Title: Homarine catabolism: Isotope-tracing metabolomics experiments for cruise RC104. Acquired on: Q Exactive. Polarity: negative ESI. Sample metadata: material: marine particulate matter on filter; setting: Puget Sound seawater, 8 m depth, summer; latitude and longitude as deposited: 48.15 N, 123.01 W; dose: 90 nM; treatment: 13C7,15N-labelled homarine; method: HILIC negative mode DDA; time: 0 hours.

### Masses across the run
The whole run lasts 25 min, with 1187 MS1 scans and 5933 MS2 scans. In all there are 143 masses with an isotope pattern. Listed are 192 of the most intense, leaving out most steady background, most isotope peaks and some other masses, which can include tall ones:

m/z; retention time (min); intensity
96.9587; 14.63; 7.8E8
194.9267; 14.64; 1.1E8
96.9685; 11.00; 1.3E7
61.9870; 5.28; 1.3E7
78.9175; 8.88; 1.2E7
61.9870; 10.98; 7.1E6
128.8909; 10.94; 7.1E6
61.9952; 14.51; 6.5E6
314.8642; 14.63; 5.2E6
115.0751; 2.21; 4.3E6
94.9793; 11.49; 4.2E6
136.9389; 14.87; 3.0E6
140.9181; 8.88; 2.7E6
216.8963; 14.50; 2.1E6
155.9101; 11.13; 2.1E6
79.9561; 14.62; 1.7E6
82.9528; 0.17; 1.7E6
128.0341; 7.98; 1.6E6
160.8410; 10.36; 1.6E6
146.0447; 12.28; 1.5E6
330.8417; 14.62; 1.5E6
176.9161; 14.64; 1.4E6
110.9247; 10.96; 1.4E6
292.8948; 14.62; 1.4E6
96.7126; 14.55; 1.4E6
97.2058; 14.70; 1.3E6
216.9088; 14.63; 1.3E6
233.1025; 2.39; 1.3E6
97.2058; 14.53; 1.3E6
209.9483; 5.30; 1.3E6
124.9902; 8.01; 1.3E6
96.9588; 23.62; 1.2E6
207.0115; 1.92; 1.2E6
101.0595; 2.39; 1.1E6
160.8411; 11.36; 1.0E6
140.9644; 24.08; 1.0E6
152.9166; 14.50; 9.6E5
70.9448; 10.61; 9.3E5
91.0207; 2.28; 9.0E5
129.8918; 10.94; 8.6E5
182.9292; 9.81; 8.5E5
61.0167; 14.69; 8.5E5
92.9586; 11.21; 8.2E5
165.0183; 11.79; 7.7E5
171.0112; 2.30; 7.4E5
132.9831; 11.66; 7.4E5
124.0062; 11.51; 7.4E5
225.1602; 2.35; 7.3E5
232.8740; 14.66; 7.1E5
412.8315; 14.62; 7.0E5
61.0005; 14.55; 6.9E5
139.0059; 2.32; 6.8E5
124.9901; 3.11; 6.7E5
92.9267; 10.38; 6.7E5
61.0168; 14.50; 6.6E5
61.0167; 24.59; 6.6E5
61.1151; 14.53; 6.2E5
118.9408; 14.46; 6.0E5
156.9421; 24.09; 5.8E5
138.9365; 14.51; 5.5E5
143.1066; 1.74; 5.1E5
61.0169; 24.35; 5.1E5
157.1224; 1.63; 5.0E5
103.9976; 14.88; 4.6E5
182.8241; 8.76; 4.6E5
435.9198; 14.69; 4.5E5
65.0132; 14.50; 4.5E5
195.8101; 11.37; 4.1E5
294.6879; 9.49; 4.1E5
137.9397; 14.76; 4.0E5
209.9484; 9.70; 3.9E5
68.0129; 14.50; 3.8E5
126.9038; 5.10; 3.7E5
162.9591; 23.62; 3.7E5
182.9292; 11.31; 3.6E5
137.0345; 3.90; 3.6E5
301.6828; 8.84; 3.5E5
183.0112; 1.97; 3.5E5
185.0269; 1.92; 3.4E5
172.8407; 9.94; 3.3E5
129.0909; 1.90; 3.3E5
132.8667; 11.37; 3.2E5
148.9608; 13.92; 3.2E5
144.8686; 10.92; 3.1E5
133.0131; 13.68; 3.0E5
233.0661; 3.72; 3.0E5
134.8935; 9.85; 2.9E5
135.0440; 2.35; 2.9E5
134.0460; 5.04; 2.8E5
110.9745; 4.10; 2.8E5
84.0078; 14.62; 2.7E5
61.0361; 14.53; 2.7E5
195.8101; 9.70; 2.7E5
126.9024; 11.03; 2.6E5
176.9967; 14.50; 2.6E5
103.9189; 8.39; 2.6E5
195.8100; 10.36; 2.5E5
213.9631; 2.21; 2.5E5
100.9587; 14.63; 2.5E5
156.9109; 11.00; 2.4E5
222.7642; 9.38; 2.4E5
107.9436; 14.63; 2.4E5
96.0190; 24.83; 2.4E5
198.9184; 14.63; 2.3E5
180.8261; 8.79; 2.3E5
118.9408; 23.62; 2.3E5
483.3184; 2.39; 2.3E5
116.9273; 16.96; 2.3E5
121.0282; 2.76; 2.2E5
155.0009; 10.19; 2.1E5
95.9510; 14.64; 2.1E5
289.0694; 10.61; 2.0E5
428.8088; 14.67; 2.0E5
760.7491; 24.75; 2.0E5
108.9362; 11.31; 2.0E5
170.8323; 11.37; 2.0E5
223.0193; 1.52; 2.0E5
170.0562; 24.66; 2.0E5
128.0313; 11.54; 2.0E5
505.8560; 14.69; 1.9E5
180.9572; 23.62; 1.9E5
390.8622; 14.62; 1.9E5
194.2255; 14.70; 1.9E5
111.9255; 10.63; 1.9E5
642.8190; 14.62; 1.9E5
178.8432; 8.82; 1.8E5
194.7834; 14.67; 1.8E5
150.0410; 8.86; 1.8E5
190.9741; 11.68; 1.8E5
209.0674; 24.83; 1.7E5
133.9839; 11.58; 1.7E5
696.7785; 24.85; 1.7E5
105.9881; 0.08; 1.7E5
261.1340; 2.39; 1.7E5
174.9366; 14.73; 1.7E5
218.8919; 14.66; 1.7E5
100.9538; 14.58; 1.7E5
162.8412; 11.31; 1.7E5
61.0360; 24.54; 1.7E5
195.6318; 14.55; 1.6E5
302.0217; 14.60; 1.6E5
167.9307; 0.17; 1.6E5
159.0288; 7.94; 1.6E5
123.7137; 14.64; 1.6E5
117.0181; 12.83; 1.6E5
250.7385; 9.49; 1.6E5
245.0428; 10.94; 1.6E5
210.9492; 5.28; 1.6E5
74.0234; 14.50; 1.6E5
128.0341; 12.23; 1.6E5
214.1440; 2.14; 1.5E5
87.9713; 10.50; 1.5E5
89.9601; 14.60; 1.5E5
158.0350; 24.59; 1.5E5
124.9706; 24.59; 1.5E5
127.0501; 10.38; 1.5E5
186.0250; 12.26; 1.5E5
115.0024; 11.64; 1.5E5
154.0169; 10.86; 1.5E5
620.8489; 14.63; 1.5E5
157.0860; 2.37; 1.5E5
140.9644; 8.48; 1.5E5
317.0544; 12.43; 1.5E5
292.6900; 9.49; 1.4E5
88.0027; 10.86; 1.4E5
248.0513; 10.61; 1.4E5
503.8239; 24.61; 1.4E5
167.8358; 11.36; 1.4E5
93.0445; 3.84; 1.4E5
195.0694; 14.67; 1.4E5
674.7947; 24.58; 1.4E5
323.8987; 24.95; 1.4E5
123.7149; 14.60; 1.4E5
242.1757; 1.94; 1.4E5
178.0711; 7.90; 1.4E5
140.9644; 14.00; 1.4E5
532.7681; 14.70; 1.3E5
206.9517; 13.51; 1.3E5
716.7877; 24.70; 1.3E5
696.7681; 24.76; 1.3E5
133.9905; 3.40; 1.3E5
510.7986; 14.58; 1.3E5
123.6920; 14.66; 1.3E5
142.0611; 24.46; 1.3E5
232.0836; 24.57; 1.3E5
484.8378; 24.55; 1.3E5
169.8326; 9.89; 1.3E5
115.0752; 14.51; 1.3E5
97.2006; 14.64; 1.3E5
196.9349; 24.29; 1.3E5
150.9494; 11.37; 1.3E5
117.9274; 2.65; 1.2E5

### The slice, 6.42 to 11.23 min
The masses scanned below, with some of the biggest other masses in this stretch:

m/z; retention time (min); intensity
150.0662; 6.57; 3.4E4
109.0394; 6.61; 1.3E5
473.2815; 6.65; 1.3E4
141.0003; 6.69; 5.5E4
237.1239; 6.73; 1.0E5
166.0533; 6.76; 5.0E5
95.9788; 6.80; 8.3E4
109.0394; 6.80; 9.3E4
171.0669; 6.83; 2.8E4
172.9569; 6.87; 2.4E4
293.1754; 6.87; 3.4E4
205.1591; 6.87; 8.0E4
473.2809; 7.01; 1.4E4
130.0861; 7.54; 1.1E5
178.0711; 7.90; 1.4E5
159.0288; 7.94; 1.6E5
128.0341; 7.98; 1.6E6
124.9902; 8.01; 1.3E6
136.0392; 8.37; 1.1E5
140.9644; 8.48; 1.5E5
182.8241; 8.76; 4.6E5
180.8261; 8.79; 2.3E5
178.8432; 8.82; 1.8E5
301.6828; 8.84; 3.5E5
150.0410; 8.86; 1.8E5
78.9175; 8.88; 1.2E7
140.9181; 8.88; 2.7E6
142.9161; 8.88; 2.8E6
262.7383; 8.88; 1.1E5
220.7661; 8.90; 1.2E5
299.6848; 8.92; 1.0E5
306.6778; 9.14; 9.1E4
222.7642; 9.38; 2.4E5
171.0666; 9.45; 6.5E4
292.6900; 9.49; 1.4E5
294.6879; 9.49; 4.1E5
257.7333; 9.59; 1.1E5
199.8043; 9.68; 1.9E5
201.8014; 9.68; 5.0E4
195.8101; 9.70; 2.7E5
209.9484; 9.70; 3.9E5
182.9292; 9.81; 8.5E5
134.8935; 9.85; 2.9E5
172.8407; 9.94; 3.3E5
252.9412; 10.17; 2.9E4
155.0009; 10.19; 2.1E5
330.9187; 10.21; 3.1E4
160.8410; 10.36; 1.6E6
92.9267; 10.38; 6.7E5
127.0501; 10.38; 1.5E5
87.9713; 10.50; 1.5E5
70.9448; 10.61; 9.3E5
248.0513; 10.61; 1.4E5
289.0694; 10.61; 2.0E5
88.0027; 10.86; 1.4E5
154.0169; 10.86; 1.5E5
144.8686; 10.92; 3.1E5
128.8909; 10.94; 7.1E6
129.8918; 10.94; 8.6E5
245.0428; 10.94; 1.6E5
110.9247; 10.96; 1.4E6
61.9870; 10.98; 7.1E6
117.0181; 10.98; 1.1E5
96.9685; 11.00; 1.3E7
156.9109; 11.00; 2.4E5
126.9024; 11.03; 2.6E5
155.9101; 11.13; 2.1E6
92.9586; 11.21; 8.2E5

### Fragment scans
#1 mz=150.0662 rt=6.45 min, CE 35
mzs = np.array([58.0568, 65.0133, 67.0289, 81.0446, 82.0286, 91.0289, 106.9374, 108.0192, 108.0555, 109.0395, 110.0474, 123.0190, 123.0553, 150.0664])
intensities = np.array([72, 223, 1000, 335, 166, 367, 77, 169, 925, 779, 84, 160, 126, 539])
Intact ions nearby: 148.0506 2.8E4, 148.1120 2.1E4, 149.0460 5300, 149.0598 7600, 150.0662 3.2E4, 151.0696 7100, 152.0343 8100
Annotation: Neutral losses: HCN to 123.0553, C2H2O to 108.0555, C3H6 to 108.0192. No confident formula. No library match.

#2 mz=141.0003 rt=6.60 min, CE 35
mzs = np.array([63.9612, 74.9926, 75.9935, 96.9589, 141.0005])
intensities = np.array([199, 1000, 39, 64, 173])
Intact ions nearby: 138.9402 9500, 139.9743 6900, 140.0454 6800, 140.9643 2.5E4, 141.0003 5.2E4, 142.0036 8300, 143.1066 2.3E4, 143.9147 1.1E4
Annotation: Reads as inorganic or metal-containing ion. A better scan would help confirm this.

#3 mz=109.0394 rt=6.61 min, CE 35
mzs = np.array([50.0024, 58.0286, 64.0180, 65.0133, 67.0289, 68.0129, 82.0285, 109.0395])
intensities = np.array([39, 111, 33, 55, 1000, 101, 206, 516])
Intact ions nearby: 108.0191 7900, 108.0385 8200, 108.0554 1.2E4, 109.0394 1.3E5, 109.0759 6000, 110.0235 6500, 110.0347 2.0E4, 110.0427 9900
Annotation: Neutral losses: HCN to 82.0285, C2H2O to 67.0289. No confident formula. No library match.

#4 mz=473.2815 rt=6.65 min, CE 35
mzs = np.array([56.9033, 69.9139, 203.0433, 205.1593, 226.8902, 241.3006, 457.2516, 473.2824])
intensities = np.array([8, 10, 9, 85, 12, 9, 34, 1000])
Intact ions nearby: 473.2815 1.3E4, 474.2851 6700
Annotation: Composition C28H42O4P-; not identified further. A better scan would help confirm this.

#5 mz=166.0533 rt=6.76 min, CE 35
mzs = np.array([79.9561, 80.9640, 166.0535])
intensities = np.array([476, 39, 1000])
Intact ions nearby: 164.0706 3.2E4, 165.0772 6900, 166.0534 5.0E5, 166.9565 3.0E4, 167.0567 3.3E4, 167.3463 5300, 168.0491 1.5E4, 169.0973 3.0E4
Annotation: Reads as inorganic or metal-containing ion. A better scan would help confirm this.

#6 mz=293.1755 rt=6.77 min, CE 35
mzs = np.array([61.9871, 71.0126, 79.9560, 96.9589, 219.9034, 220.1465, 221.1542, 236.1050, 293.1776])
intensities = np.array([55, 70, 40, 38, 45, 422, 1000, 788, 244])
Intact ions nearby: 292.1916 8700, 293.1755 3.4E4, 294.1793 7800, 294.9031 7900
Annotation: Ion C17H25O4-, likely [M-H]- of C17H26O4; structure open.
Chance of each structure for C17H26O4 [M-H]-: 31% CC(C)(C)C1=CC(O)(CCC(=O)O)C=C(C(C)(C)C)C1=O | 4% CCOC(=O)C1=CC(O)(C(C)(C)C)C(=O)C(C(C)(C)C)=C1 | 4% (3,5-ditert-butyl-4-hydroxyphenyl) 3-hydroxypropanoate, CC(C)(C)c1cc(OC(=O)CCO)cc(C(C)(C)C)c1O | 61% none of these
Fragment ions: m/z 220.1465 C14H20O2-• | m/z 236.1050 C13H16O4-• | m/z 293.1776 precursor

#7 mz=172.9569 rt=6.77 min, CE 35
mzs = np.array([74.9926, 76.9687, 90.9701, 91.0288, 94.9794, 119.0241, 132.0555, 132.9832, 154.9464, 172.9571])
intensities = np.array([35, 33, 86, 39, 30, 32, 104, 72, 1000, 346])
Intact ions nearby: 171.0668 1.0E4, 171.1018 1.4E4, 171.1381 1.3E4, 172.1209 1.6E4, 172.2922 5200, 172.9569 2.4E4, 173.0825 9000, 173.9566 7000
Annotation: Neutral losses: H2O to 154.9464. Formula candidates: C7H3Cl2O- 0.14. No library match.

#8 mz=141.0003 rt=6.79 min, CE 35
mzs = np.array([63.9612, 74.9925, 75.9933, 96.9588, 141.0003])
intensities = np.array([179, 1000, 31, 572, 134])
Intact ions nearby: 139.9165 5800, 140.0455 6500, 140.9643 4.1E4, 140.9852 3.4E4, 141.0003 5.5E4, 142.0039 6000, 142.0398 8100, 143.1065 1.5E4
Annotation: Reads as inorganic or metal-containing ion. A better scan would help confirm this. The spectrum may be mixed.

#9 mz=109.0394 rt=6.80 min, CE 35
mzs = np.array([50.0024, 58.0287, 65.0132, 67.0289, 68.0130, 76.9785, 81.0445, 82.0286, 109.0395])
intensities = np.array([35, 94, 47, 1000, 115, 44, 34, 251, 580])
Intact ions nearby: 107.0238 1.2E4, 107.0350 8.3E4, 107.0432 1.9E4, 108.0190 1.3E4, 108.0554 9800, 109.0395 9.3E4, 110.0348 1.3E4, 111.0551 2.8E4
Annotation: Neutral losses: HCN to 82.0286, C2H2O to 67.0289. No confident formula. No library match.

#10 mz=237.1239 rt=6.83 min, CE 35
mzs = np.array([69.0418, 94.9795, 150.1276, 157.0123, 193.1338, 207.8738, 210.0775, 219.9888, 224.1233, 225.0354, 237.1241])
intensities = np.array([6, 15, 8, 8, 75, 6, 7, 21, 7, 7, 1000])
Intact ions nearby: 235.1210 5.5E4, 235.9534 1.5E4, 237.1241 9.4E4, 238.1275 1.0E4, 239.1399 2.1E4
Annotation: Composition C12H17N2O3-; not identified further. A better scan would help confirm this.

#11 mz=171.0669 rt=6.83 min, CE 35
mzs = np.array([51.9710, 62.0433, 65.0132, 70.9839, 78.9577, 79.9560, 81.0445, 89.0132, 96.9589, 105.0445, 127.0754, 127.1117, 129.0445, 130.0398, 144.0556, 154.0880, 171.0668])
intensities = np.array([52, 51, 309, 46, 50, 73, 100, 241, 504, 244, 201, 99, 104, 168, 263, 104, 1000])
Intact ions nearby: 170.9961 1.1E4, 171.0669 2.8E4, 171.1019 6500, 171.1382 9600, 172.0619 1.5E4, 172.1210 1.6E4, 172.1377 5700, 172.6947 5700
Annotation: Tentative composition C9H7N4-. This spectrum alone may not be enough to confirm it.

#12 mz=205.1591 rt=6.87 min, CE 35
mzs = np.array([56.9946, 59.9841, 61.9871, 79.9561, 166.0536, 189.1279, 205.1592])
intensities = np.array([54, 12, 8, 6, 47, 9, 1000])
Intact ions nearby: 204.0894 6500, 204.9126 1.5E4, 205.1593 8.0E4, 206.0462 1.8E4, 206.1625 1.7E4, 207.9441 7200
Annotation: Tentative composition C14H21O-. A better scan would help confirm this.

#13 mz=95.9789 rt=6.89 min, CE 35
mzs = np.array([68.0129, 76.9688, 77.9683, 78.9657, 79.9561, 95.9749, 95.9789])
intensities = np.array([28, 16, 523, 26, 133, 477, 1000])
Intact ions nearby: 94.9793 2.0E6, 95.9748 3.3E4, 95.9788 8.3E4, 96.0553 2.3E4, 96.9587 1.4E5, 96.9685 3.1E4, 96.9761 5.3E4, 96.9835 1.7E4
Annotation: Reads as inorganic or metal-containing ion. The spectrum may be mixed.

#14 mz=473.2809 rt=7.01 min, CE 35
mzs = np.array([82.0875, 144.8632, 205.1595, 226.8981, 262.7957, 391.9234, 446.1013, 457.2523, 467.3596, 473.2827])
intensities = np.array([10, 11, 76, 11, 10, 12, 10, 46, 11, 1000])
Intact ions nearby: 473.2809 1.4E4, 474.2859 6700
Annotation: Tentative composition C28H42O4P-. A better scan would help confirm this.
Chance of each structure for C28H43O4P [M-H]-: 26% CC(C)(C)CC(C)(C)c1ccc(OP(=O)(O)Oc2ccc(C(C)(C)CC(C)(C)C)cc2)cc1 | 3% bis(4-octylphenyl) hydrogen phosphate, CCCCCCCCc1ccc(OP(=O)(O)Oc2ccc(CCCCCCCC)cc2)cc1 | 3% bis(3,5-ditert-butyl-4-hydroxyphenyl)phosphinic acid, CC(C)(C)c1cc(P(=O)(O)c2cc(C(C)(C)C)c(O)c(C(C)(C)C)c2)cc(C(C)(C)C)c1O | 68% none of these
Fragment ions: m/z 205.1595 C14H21O- | m/z 457.2523 C27H38O4P- (loss of CH4) | m/z 473.2827 precursor

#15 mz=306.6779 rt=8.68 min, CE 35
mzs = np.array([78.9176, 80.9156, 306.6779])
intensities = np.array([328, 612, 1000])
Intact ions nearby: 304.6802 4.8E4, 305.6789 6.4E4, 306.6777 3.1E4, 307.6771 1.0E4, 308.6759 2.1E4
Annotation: Reads as inorganic or metal-containing ion.

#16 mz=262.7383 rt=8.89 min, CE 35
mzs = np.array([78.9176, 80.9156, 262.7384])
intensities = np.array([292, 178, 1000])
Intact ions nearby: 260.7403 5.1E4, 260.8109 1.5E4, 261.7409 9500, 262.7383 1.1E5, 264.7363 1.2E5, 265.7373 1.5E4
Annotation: Reads as inorganic or metal-containing ion.

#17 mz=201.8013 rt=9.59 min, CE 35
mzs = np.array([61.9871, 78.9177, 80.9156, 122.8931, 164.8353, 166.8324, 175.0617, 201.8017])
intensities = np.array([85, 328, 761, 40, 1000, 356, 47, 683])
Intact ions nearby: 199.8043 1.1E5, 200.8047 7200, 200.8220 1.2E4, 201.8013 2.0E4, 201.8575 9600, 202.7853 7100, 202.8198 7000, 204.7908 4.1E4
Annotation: Reads as inorganic or metal-containing ion.

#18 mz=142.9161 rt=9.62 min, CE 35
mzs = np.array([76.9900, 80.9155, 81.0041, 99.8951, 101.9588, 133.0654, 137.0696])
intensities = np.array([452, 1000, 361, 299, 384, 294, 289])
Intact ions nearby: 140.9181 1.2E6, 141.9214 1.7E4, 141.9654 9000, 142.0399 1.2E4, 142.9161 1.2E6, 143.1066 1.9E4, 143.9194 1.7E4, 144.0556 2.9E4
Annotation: Reads as inorganic or metal-containing ion. A better scan would help confirm this.

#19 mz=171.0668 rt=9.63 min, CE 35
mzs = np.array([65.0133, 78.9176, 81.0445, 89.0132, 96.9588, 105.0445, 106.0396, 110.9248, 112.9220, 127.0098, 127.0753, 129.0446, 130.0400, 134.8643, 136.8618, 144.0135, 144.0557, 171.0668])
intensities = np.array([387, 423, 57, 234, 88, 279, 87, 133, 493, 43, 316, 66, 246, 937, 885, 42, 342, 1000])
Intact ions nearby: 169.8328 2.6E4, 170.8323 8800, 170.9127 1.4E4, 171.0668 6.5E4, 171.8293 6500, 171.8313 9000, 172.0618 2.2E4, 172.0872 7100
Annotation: Tentative composition C8H11O4-. This ion alone may not settle the call.

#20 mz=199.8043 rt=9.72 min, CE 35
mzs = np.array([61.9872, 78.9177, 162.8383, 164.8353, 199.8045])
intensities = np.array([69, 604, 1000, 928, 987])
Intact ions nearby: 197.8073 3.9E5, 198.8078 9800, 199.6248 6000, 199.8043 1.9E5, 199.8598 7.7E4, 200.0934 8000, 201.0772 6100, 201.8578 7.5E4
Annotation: Reads as inorganic or metal-containing ion.

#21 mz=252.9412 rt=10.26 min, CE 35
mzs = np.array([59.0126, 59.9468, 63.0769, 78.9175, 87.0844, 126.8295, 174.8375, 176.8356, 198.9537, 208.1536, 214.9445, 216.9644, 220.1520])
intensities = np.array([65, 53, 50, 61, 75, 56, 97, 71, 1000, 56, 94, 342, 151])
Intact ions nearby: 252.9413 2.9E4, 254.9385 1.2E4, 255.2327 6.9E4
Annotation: Reads as inorganic or metal-containing ion.

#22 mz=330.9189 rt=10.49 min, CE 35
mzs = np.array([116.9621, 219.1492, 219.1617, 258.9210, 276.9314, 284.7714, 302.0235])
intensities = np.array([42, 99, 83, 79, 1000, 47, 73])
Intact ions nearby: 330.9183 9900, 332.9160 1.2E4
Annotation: Reads as inorganic or metal-containing ion. A better scan would help confirm this.

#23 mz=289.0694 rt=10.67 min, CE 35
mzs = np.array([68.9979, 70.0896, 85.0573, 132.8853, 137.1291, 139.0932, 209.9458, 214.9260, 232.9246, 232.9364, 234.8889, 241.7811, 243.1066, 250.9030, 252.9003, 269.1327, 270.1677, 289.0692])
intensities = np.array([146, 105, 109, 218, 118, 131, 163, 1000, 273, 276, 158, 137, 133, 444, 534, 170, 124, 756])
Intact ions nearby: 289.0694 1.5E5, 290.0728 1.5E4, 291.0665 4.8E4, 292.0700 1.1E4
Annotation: Reads as inorganic or metal-containing ion.

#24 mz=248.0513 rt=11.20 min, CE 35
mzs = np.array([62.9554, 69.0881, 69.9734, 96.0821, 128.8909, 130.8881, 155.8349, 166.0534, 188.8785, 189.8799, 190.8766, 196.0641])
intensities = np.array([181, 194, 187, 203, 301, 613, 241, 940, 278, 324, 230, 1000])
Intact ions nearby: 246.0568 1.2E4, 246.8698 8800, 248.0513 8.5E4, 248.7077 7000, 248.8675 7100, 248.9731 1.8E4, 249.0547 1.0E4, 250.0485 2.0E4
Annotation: Reads as inorganic or metal-containing ion.

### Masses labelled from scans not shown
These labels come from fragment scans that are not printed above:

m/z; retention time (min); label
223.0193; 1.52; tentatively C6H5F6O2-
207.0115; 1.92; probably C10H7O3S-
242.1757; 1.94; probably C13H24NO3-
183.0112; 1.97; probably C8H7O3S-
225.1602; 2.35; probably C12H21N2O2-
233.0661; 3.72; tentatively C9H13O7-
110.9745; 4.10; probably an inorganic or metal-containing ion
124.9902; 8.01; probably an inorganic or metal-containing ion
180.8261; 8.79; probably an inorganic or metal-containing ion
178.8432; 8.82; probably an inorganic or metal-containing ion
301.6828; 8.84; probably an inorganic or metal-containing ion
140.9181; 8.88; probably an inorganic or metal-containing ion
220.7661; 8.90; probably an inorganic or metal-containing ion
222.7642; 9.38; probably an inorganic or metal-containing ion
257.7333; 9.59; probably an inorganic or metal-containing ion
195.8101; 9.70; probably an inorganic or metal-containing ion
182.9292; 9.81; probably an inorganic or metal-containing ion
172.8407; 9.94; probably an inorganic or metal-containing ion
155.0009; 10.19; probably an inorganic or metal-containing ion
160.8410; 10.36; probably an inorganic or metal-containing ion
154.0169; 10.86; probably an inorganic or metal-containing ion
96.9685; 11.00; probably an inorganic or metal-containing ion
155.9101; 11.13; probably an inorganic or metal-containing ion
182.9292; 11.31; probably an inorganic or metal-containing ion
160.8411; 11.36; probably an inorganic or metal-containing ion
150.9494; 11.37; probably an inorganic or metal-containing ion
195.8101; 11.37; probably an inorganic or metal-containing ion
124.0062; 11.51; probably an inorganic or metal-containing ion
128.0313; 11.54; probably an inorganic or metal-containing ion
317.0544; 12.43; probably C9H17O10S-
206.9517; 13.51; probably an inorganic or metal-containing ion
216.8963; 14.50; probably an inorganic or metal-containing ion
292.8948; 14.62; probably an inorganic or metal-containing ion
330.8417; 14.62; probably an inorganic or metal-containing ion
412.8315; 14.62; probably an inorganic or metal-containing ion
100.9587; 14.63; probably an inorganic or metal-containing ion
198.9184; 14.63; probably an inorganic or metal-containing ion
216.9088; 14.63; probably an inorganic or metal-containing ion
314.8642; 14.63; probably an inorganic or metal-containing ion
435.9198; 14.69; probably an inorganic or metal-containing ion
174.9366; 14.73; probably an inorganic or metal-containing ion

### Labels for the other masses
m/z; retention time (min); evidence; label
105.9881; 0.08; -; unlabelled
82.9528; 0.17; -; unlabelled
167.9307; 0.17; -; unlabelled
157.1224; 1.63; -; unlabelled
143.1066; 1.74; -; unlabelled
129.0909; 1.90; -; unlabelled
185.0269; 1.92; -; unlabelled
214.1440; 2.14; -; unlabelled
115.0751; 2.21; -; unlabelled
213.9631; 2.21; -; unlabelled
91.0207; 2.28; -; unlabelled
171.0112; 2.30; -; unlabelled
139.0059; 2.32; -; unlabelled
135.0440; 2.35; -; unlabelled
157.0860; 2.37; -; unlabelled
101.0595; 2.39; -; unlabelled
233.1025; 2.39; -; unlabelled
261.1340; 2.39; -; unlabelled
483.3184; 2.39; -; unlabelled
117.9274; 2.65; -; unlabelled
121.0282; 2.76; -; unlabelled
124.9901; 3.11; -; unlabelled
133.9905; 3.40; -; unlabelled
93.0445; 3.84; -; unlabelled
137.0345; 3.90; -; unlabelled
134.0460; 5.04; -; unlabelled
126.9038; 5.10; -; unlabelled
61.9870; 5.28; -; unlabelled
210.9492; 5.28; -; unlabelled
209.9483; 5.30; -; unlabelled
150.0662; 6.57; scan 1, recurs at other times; unlabelled (perhaps background, or a peak's tail)
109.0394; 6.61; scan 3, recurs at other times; unlabelled (perhaps background, or a peak's tail)
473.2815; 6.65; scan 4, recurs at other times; probably C28H42O4P- (perhaps background, or a peak's tail)
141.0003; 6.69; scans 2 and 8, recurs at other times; probably an inorganic or metal-containing ion (perhaps background, or a peak's tail)
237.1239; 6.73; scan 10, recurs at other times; probably C12H17N2O3- (perhaps background, or a peak's tail)
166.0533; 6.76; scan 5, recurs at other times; probably an inorganic or metal-containing ion (perhaps background, or a peak's tail)
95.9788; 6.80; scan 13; probably an inorganic or metal-containing ion
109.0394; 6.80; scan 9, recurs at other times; unlabelled (perhaps background, or a peak's tail)
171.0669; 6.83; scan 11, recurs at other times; tentatively C9H7N4- (perhaps background, or a peak's tail)
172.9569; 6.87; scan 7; unlabelled
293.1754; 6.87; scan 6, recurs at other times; probably C17H26O4 [M-H]- (perhaps background, or a peak's tail)
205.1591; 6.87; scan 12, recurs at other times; tentatively C14H21O- (perhaps background, or a peak's tail)
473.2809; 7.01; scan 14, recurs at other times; tentatively C28H42O4P- (perhaps background, or a peak's tail)
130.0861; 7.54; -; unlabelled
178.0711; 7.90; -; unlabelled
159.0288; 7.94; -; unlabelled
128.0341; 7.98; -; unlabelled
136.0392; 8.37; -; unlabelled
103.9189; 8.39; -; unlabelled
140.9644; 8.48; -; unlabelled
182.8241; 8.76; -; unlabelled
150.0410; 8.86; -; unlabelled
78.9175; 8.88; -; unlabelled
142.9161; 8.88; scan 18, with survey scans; probably an isotope peak of 140.9181
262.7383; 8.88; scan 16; probably an inorganic or metal-containing ion
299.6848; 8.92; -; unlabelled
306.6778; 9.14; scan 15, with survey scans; probably an isotope peak of 304.6800
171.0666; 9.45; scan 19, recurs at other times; tentatively C8H11O4- (perhaps background, or a peak's tail)
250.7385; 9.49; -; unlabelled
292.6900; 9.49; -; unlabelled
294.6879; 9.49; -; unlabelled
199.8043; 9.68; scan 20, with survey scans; probably an isotope peak of 197.8072
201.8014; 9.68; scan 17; probably an inorganic or metal-containing ion
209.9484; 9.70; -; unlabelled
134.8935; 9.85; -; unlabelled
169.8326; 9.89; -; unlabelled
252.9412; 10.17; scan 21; probably an inorganic or metal-containing ion
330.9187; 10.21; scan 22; probably an inorganic or metal-containing ion
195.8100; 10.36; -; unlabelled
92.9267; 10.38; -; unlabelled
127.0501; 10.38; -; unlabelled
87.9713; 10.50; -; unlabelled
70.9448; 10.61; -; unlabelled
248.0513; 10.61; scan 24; probably an inorganic or metal-containing ion
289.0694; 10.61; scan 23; probably an inorganic or metal-containing ion
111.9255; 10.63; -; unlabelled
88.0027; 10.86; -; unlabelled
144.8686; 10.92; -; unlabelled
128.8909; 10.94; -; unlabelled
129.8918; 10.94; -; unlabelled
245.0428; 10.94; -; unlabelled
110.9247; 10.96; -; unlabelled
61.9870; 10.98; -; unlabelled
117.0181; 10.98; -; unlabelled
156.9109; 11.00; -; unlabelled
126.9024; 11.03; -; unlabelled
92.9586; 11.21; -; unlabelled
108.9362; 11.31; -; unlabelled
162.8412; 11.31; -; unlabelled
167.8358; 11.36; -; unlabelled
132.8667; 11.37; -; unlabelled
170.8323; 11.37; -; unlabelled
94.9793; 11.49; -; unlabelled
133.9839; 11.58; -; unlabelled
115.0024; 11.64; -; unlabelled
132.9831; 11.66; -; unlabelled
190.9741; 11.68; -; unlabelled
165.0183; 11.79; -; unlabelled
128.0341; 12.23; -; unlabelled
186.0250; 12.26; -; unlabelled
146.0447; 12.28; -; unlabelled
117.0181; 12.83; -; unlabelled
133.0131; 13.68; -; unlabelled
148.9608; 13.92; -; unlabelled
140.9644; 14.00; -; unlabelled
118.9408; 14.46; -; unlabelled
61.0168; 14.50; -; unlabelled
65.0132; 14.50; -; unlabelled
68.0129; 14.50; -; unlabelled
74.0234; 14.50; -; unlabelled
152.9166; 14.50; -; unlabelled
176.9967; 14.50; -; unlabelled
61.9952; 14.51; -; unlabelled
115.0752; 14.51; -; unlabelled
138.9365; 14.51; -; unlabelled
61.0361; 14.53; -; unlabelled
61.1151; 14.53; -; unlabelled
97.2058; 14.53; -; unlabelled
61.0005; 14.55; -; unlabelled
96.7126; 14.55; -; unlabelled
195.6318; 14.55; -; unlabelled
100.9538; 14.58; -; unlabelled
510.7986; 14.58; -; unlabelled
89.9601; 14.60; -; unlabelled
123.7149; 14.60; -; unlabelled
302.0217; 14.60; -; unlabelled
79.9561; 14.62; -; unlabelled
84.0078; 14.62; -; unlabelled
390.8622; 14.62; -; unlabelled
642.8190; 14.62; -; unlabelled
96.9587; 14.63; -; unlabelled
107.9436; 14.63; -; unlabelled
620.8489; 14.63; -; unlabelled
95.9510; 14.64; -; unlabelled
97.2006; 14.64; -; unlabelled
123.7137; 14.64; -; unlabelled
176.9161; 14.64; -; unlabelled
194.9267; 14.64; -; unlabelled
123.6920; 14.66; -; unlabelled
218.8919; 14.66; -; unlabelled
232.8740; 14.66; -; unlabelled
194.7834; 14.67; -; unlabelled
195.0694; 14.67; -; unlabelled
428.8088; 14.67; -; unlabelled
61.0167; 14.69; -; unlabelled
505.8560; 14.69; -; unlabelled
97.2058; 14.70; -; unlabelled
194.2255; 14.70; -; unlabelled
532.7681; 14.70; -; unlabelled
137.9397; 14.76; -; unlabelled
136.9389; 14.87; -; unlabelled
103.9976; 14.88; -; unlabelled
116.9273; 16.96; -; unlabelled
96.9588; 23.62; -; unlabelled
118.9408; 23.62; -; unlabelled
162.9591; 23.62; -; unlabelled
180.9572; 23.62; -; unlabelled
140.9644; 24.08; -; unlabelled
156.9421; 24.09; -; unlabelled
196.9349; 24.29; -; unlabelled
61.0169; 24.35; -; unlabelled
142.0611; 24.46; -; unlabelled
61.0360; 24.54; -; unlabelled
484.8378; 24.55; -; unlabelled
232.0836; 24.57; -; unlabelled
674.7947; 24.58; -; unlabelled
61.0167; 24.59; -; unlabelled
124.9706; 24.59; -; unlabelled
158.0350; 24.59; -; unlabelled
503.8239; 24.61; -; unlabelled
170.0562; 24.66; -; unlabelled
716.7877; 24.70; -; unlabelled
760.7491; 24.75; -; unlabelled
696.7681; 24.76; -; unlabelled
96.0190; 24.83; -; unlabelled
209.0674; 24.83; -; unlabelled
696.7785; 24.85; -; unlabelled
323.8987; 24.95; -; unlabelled